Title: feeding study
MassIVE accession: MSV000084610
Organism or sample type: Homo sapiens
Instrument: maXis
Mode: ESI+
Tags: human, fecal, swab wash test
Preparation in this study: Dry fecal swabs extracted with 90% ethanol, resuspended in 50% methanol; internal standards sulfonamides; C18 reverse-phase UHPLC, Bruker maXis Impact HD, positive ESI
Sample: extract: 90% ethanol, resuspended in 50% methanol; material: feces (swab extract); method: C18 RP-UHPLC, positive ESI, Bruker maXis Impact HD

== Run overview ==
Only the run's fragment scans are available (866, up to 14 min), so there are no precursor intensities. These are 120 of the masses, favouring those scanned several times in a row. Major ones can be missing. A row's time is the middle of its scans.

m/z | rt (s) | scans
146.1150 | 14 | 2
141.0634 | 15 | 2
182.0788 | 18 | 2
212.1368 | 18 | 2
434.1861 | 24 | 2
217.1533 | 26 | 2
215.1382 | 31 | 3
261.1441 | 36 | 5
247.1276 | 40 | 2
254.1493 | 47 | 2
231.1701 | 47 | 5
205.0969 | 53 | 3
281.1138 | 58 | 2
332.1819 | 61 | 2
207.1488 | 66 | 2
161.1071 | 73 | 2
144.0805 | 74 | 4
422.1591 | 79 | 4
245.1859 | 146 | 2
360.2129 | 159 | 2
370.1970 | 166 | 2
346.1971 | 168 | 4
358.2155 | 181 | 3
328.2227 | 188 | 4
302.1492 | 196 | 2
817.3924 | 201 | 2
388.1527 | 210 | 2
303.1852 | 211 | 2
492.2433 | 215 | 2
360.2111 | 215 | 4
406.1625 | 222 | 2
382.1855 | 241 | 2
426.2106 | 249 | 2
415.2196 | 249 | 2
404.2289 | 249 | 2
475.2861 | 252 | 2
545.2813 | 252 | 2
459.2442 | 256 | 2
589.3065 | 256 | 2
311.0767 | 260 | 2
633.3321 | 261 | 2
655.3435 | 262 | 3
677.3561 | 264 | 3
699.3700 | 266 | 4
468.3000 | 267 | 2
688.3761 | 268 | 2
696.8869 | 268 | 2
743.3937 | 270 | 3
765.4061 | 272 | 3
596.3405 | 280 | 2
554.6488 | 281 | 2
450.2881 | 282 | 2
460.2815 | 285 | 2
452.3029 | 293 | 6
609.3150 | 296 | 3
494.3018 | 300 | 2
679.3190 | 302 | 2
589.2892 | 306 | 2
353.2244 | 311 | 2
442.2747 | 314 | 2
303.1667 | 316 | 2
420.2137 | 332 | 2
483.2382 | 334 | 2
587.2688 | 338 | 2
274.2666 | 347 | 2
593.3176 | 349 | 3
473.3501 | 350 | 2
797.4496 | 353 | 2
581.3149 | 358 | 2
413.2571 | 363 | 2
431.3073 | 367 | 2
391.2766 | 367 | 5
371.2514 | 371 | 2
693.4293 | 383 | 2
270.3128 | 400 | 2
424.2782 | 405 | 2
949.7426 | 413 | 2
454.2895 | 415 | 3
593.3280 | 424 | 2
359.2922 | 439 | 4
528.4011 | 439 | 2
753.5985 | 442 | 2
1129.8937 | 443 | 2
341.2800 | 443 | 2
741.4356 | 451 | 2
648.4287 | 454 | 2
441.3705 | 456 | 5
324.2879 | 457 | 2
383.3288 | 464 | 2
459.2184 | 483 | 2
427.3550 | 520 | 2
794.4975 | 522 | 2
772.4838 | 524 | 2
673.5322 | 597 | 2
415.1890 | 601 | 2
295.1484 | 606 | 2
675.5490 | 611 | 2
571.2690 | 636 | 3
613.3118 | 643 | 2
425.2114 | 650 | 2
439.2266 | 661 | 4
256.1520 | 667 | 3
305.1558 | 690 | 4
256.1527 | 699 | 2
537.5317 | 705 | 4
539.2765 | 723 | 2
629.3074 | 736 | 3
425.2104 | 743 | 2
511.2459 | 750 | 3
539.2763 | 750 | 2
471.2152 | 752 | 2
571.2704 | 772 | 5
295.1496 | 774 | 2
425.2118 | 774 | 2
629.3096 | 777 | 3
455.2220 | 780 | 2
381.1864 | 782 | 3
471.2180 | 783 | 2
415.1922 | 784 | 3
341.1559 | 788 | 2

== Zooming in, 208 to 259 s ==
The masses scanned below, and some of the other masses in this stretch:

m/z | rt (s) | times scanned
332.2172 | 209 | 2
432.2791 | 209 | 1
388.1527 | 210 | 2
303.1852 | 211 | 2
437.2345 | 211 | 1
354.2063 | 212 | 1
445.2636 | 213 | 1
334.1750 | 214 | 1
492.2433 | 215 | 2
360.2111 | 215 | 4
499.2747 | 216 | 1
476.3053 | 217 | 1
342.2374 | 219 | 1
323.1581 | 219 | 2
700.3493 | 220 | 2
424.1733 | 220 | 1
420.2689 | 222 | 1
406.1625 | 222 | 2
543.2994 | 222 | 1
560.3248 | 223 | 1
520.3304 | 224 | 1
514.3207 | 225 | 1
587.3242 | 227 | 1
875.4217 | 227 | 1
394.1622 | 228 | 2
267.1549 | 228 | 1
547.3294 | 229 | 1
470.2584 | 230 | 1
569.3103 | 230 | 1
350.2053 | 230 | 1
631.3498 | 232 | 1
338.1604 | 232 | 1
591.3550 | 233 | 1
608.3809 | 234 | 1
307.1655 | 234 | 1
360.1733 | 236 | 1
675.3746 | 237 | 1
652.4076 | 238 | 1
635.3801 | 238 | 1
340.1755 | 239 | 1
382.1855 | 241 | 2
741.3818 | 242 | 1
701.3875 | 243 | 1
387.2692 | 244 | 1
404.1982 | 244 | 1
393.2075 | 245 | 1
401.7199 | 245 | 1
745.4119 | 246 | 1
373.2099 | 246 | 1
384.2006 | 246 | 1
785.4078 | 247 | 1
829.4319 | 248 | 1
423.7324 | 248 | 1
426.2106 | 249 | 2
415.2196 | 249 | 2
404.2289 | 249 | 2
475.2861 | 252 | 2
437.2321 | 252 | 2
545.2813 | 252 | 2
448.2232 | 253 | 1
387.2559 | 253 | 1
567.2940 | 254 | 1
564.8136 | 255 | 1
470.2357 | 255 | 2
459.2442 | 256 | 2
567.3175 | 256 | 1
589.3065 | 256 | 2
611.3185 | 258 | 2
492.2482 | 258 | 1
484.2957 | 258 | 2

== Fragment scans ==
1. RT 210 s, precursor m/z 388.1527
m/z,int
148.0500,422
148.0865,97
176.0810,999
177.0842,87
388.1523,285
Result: Tentatively 4'-hydroxytrazodone, O=c1n(CCCN2CCN(c3ccc(O)c(Cl)c3)CC2)nc2ccccn12 (C19H22ClN5O2, [M+H]+).
Possible structures for C19H22ClN5O2 [M+H]+ (probability): 0.63 4'-hydroxytrazodone, O=c1n(CCCN2CCN(c3ccc(O)c(Cl)c3)CC2)nc2ccccn12 | 0.04 O=c1n(CCC[N+]2([O-])CCN(c3cccc(Cl)c3)CC2)nc2ccccn12 | 0.33 something else
Fragment ions: 148.0500 = C7H6N3O+ | 176.0810 = C9H10N3O+ | 388.1523 = C19H23ClN5O2+ precursor

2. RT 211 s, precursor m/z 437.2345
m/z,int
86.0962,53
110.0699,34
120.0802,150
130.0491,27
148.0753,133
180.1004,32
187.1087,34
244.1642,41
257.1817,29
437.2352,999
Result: By mass alone: 86.0962 C5H12N+.

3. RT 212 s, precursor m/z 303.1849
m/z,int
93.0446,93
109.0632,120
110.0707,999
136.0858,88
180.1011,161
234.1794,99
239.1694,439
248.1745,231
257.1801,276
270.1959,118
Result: Neutral losses: CH2O2 to 257.1801, CH2O2 + H2O to 239.1694.

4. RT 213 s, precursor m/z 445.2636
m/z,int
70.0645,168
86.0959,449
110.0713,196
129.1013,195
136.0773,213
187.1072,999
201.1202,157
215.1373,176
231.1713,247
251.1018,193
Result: By mass alone: 86.0959 C5H12N+, 70.0645 C4H8N+.

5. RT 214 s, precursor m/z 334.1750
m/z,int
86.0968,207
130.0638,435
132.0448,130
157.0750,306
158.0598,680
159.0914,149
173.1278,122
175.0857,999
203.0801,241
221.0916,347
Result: C17H24N3O4+; most likely C17H23N3O4 as [M+H]+. No structure assigned. Likely class: Carboxylic acids and derivatives.
Possible structures for C17H23N3O4 [M+H]+ (probability): 0.11 CC(C)CC(NC(=O)C(N)CC1C(=O)Nc2ccccc21)C(=O)O | 0.04 CC(C)CC(N)C(=O)NC(CC1C(=O)Nc2ccccc21)C(=O)O (in silico) | 0.85 something else
Fragment ions: 86.0968 = C5H12N+ | 130.0638 = C9H8N+ | 132.0448 = C8H6NO+ | 157.0750 = C10H9N2+ | 158.0598 = C10H8NO+ | 159.0914 = C10H11N2+ | 173.1278 = C8H17N2O2+ | 175.0857 = C10H11N2O+ | 203.0801 = C11H11N2O2+ | 221.0916 = C11H13N2O3+

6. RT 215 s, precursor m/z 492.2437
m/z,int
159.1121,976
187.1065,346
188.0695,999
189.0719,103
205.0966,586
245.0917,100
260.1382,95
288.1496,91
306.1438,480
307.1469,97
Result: C23H34N5O7+; most likely C23H33N5O7 as [M+H]+. No structure assigned.
Possible structures for C23H33N5O7 [M+H]+ (probability): 0.21 CC(C)C(NC(=O)C(N)CO)C(=O)NC(C(=O)NC(Cc1c[nH]c2ccccc12)C(=O)O)C(C)O (in silico) | 0.79 something else
Fragment ions: 159.1121 = C7H15N2O2+ | 187.1065 = C8H15N2O3+ | 188.0695 = C11H10NO2+ | 205.0966 = C11H13N2O2+ | 245.0917 = C13H13N2O3+ | 260.1382 = C14H18N3O2+ | 288.1496 = C7H22N5O7+ | 306.1438 = C15H20N3O4+

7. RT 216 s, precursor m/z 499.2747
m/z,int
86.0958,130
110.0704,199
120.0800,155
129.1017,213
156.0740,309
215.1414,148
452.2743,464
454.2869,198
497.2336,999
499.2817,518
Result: By mass alone: 86.0958 C5H12N+.

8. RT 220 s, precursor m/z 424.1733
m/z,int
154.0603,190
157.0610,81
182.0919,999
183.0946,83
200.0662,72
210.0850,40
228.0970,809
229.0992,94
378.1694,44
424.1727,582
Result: Ranked ion formulas (unconfirmed): C16H30N3O8S+, score 0.11.

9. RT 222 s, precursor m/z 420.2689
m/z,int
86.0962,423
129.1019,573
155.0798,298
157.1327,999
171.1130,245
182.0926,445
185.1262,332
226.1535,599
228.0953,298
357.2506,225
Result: By mass alone: 86.0962 C5H12N+.

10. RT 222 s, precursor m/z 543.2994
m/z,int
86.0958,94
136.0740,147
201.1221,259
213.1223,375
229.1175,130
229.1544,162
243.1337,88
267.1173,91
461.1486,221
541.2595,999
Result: Ion formula probably C24H47O13+. A better scan would help confirm this. Much of the strong signal is not assigned to this ion.

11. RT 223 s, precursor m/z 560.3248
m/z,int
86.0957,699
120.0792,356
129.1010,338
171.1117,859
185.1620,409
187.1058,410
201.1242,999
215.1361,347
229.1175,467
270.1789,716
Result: Ion formula probably C24H50NO13+. A better scan would help confirm this.

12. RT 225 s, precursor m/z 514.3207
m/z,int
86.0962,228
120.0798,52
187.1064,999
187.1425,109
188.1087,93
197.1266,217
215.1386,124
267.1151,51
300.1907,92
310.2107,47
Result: Ion formula probably C24H44N5O7+.
Fragment ions: 86.0962 = C5H12N+ | 120.0798 = C8H10N+ | 187.1064 = C8H15N2O3+ | 187.1425 = C9H19N2O2+ | 215.1386 = C10H19N2O3+ | 300.1907 = C14H26N3O4+

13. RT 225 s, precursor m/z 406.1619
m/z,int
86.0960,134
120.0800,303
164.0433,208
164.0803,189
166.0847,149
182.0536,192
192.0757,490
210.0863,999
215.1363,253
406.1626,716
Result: Ion formula probably C19H25ClN5O3+.
Possible structures for C19H24ClN5O3 [M+H]+ (probability): 0.23 O=c1n(CCCN2CCN(c3cccc(Cl)c3)CC2)nc2n1C=CC(O)C2O | 0.77 something else
Fragment ions: 86.0960 = C5H12N+ | 120.0800 = C8H10N+ | 164.0433 = C7H6N3O2+ | 164.0803 = C8H10N3O+ | 182.0536 = C7H8N3O3+ | 192.0757 = C9H10N3O2+ | 406.1626 = C19H25ClN5O3+ precursor

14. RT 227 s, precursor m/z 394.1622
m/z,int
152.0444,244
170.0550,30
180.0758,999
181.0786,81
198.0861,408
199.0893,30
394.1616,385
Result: Ranked ion formulas (unconfirmed): C15H28N3O7S+, score 0.15.

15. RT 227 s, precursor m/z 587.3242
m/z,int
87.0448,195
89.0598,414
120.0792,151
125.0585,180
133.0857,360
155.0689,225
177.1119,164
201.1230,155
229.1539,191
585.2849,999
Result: By mass alone: 89.0598 C4H9O2+, 87.0448 C4H7O2+.

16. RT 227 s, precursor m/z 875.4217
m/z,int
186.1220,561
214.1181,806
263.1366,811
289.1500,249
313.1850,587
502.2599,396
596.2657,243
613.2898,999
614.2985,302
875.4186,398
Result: Ion formula probably C39H59N10O13+.
Fragment ions: 214.1181 = C9H16N3O3+ | 875.4186 = C39H59N10O13+ precursor

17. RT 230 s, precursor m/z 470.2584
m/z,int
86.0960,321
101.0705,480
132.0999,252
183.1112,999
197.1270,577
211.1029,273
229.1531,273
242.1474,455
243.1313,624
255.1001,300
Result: C21H36N5O7+; most likely C21H35N5O7 as [M+H]+. No structure assigned.
Possible structures for C21H35N5O7 [M+H]+ (probability): 0.08 CC(C)CC(NC(=O)C(CCC(N)=O)NC(=O)C(NC(=O)C1CCC(=O)N1)C(C)C)C(=O)O (in silico) | 0.07 CCC(C)C(NC(=O)C(CCC(N)=O)NC(=O)C(NC(=O)C1CCC(=O)N1)C(C)C)C(=O)O (in silico) | 0.85 something else
Fragment ions: 86.0960 = C5H12N+ | 101.0705 = C4H9N2O+ | 183.1112 = C9H15N2O2+ | 197.1270 = C10H17N2O2+ | 211.1029 = C5H15N4O5+ | 229.1531 = C11H21N2O3+ | 255.1001 = C16H15O3+

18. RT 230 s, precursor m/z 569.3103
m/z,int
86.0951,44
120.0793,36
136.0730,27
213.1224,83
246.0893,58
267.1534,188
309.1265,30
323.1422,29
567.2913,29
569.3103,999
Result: By mass alone: 86.0951 C5H12N+.

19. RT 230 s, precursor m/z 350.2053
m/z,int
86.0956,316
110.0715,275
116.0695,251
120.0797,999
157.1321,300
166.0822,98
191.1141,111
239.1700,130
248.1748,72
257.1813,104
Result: C18H28N3O4+; most likely C18H27N3O4 as [M+H]+. No structure assigned.
Possible structures for C18H27N3O4 [M+H]+ (probability): 0.10 Leu-Ala-Phe, CC(C)CC(N)C(=O)NC(C)C(=O)NC(Cc1ccccc1)C(=O)O | 0.08 Ala-Phe-Leu, CC(C)CC(NC(=O)C(Cc1ccccc1)NC(=O)C(C)N)C(=O)O | 0.08 Ala-Leu-Phe, CC(C)CC(NC(=O)C(C)N)C(=O)NC(Cc1ccccc1)C(=O)O | 0.04 Ala-Phe-Ile, CCC(C)C(NC(=O)C(Cc1ccccc1)NC(=O)C(C)N)C(=O)O | 0.03 Ala-Ile-Phe, CCC(C)C(NC(=O)C(C)N)C(=O)NC(Cc1ccccc1)C(=O)O | 0.67 something else
Fragment ions: 86.0956 = C5H12N+ | 110.0715 = C5H8N3+ | 116.0695 = C5H10NO2+ | 120.0797 = C8H10N+ | 157.1321 = C8H17N2O+ | 166.0822 = C4H12N3O4+ | 248.1748 = C14H22N3O+

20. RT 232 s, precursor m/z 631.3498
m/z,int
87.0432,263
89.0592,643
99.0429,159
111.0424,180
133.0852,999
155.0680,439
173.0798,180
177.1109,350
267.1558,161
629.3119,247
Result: By mass alone: 89.0592 C4H9O2+, 87.0432 C4H7O2+.

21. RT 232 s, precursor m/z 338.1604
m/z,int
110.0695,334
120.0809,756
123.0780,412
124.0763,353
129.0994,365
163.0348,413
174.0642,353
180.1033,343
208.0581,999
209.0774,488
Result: No annotation.

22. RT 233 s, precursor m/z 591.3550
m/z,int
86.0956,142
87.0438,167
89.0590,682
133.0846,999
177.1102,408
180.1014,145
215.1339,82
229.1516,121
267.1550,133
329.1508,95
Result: By mass alone: 89.0590 C4H9O2+, 87.0438 C4H7O2+, 86.0956 C5H12N+.

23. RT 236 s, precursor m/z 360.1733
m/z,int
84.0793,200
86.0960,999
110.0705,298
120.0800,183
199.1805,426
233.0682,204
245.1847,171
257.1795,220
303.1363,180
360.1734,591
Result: By mass alone: 86.0960 C5H12N+, 84.0793 C5H10N+.

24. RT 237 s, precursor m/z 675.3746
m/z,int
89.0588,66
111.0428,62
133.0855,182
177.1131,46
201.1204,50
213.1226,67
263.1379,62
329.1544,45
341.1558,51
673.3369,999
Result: Ion formula probably C30H59O16+. Another ion of the same compound would help confirm this. Much of the strong signal is not assigned to this ion.

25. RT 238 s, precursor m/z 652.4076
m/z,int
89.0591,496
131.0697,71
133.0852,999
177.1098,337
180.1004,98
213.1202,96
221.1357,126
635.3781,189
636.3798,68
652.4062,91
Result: Likely HO-PEG14-OH, OCCOCCOCCOCCOCCOCCOCCOCCOCCOCCOCCOCCOCCOCCO (C28H58O15, [M+NH4]+). Likely class: Organooxygen compounds.
Possible structures for C28H58O15 [M+NH4]+ (probability): 0.81 HO-PEG14-OH, OCCOCCOCCOCCOCCOCCOCCOCCOCCOCCOCCOCCOCCOCCO | 0.19 something else
Fragment ions: 89.0591 = C4H9O2+ | 131.0697 = C6H11O3+ | 133.0852 = C6H13O3+ | 177.1098 = C8H17O4+ | 180.1004 = C10H14NO2+ | 221.1357 = C10H21O5+ | 635.3781 = C28H59O15+ (loss of NH3) | 652.4062 = C28H62NO15+ precursor

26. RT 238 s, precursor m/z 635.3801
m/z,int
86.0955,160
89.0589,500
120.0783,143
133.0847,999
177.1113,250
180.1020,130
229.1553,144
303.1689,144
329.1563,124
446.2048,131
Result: Elutes with scan 25, and together they fit one molecule, C28H58O15, as [M+NH4]+ there and [M+H]+ here. From this scan alone: By mass alone: 89.0589 C4H9O2+, 86.0955 C5H12N+.

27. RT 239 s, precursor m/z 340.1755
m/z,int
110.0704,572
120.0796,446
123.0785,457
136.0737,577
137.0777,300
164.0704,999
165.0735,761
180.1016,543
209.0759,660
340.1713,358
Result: No confident match or formula.

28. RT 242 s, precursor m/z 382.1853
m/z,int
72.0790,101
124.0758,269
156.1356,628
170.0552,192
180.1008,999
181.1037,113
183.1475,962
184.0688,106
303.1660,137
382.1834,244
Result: By mass alone: 72.0790 C4H10N+.

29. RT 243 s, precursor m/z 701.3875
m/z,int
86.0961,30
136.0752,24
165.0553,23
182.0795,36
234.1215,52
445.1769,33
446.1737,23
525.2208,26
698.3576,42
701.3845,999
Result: By mass alone: 86.0961 C5H12N+. Ranked ion formulas (unconfirmed): C38H52F3N4O5+, score 0.23.

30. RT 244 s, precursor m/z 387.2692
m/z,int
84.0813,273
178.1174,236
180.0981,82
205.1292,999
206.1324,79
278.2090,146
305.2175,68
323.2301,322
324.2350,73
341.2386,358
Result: Ion formula C20H36N4NaO2+; adduct and structure open. A better scan would help confirm this.
Fragment ions: 84.0813 = C5H10N+ | 180.0981 = C8H15NNaO2+ | 205.1292 = C10H18N2NaO+ | 305.2175 = C16H30N2NaO2+ (loss of C4H6N2)

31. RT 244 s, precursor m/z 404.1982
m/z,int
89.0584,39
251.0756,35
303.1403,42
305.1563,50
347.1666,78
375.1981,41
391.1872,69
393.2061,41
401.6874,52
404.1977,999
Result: By mass alone: 89.0584 C4H9O2+.

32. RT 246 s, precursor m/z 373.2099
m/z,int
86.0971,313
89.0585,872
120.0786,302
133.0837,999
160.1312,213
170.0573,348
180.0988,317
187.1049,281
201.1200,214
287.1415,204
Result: By mass alone: 89.0585 C4H9O2+, 86.0971 C5H12N+.

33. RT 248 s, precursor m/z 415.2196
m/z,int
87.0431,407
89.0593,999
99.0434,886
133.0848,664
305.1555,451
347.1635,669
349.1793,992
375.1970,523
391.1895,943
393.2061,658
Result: By mass alone: 89.0593 C4H9O2+, 87.0431 C4H7O2+.

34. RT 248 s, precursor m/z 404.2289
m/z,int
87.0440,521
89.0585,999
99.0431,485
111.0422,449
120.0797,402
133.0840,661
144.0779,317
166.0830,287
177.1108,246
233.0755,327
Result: By mass alone: 89.0585 C4H9O2+, 87.0440 C4H7O2+.

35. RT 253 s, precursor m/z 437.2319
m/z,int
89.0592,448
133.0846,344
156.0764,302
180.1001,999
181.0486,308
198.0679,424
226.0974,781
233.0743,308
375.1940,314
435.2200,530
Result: By mass alone: 89.0592 C4H9O2+.

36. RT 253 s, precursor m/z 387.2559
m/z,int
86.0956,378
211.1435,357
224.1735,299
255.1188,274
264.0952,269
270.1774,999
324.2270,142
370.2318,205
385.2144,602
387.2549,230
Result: Neutral losses: NH3 to 370.2318. By mass alone: 86.0956 C5H12N+.

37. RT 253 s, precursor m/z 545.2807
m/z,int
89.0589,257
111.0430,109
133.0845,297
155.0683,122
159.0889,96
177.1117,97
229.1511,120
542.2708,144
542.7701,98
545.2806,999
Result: By mass alone: 89.0589 C4H9O2+.

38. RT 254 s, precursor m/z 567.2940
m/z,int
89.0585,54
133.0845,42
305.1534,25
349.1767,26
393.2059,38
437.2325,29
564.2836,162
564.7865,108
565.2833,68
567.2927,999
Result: By mass alone: 89.0585 C4H9O2+.

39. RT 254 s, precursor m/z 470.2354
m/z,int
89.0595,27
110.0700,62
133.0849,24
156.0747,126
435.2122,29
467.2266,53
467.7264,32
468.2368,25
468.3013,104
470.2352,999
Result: By mass alone: 89.0595 C4H9O2+.

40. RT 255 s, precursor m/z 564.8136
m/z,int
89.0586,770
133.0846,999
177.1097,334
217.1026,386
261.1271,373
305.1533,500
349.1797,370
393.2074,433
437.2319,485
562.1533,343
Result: By mass alone: 89.0586 C4H9O2+.

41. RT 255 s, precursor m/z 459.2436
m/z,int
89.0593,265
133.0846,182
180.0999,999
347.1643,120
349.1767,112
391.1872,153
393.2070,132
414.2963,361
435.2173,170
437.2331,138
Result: By mass alone: 89.0593 C4H9O2+.

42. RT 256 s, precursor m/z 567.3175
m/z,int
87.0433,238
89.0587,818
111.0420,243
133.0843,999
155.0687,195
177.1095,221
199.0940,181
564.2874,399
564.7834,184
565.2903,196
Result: Ion formula probably C25H52NaO10S+. This spectrum alone may not be enough to confirm it.
Possible structures for C25H52O10S [M+Na]+ (probability): 0.28 CCCCCCCCCCCCCOCCOCCOCCOCCOCCOCCOS(=O)(=O)O | 0.72 something else
Fragment ions: 87.0433 = C4H7O2+ | 89.0587 = C4H9O2+ | 133.0843 = C6H13O3+

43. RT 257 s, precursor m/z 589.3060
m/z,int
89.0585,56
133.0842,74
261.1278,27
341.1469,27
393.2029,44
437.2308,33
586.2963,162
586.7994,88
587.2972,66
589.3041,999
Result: By mass alone: 89.0585 C4H9O2+.

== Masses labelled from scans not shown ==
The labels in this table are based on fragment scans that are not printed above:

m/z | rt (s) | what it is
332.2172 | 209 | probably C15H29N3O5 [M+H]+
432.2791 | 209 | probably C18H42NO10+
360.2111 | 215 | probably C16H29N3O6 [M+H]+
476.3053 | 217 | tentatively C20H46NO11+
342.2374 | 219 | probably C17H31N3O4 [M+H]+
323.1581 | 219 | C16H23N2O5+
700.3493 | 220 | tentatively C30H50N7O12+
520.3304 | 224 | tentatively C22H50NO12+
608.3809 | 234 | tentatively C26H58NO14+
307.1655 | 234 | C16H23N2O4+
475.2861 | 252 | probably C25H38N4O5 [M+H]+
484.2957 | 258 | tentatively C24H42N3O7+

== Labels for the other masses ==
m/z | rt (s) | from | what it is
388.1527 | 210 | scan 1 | tentatively 4'-hydroxytrazodone, C19H22ClN5O2 [M+H]+
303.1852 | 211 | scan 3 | unknown
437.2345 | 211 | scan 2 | unknown
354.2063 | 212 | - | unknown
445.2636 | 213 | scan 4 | unknown
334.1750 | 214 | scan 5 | probably C17H23N3O4 [M+H]+
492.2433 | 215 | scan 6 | probably C23H33N5O7 [M+H]+
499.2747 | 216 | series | likely a PEG-type polymer or detergent, in a series 44.026 Da apart in neutral mass
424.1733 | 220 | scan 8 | unknown
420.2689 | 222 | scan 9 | unknown
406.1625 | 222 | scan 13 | tentatively C19H25ClN5O3+
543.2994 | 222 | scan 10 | tentatively C24H47O13+ (the spectrum may be mixed), in a PEG-type series, so probably a contaminant
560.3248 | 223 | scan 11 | tentatively C24H50NO13+
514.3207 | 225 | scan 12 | tentatively C24H44N5O7+
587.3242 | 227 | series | likely a PEG-type polymer or detergent, in a series 44.026 Da apart in neutral mass
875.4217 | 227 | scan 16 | tentatively C39H59N10O13+
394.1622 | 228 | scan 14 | unknown
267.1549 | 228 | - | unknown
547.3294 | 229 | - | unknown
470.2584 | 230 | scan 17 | probably C21H35N5O7 [M+H]+
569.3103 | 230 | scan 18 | unknown
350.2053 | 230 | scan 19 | probably C18H27N3O4 [M+H]+
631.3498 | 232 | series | likely a PEG-type polymer or detergent, in a series 44.026 Da apart in neutral mass
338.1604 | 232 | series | likely a PEG-type polymer or detergent, in a series 44.026 Da apart in neutral mass
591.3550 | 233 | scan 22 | unknown
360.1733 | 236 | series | likely a PEG-type polymer or detergent, in a series 44.026 Da apart in neutral mass
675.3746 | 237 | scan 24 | tentatively C30H59O16+ (the spectrum may be mixed), in a PEG-type series, so probably a contaminant
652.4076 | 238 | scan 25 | likely HO-PEG14-OH, C28H58O15 [M+NH4]+, usually a lab contaminant
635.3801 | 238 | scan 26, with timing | probably [M+H]+ of the molecule that gives 652.4076 (likely HO-PEG14-OH), usually a lab contaminant
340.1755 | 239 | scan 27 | unknown
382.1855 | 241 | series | likely a PEG-type polymer or detergent, in a series 44.026 Da apart in neutral mass
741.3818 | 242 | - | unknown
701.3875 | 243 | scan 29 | unknown
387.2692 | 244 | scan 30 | probably C20H36N4NaO2+
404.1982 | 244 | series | likely a PEG-type polymer or detergent, in a series 44.026 Da apart in neutral mass
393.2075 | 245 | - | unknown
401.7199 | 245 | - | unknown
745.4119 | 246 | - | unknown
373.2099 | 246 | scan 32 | unknown
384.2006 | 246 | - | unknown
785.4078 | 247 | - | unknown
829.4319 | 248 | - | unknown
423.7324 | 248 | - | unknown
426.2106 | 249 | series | likely a PEG-type polymer or detergent, in a series 44.026 Da apart in neutral mass
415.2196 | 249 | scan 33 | unknown
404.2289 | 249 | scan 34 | unknown
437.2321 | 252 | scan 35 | unknown
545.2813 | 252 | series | likely a PEG-type polymer or detergent, in a series 44.026 Da apart in neutral mass
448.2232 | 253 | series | likely a PEG-type polymer or detergent, in a series 44.026 Da apart in neutral mass
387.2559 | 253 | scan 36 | unknown
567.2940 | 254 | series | likely a PEG-type polymer or detergent, in a series 44.026 Da apart in neutral mass
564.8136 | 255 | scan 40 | unknown
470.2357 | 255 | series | likely a PEG-type polymer or detergent, in a series 44.026 Da apart in neutral mass
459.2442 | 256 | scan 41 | unknown
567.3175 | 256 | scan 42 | tentatively C25H52NaO10S+
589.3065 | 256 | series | likely a PEG-type polymer or detergent, in a series 44.026 Da apart in neutral mass
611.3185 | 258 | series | likely a PEG-type polymer or detergent, in a series 44.026 Da apart in neutral mass
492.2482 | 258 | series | likely a PEG-type polymer or detergent, in a series 44.026 Da apart in neutral mass

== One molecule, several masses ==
- At 238 s, 2 masses probably come from one molecule, likely HO-PEG14-OH (C28H58O15), usually a lab contaminant: 652.4076 [M+NH4]+ and 635.3801 [M+H]+.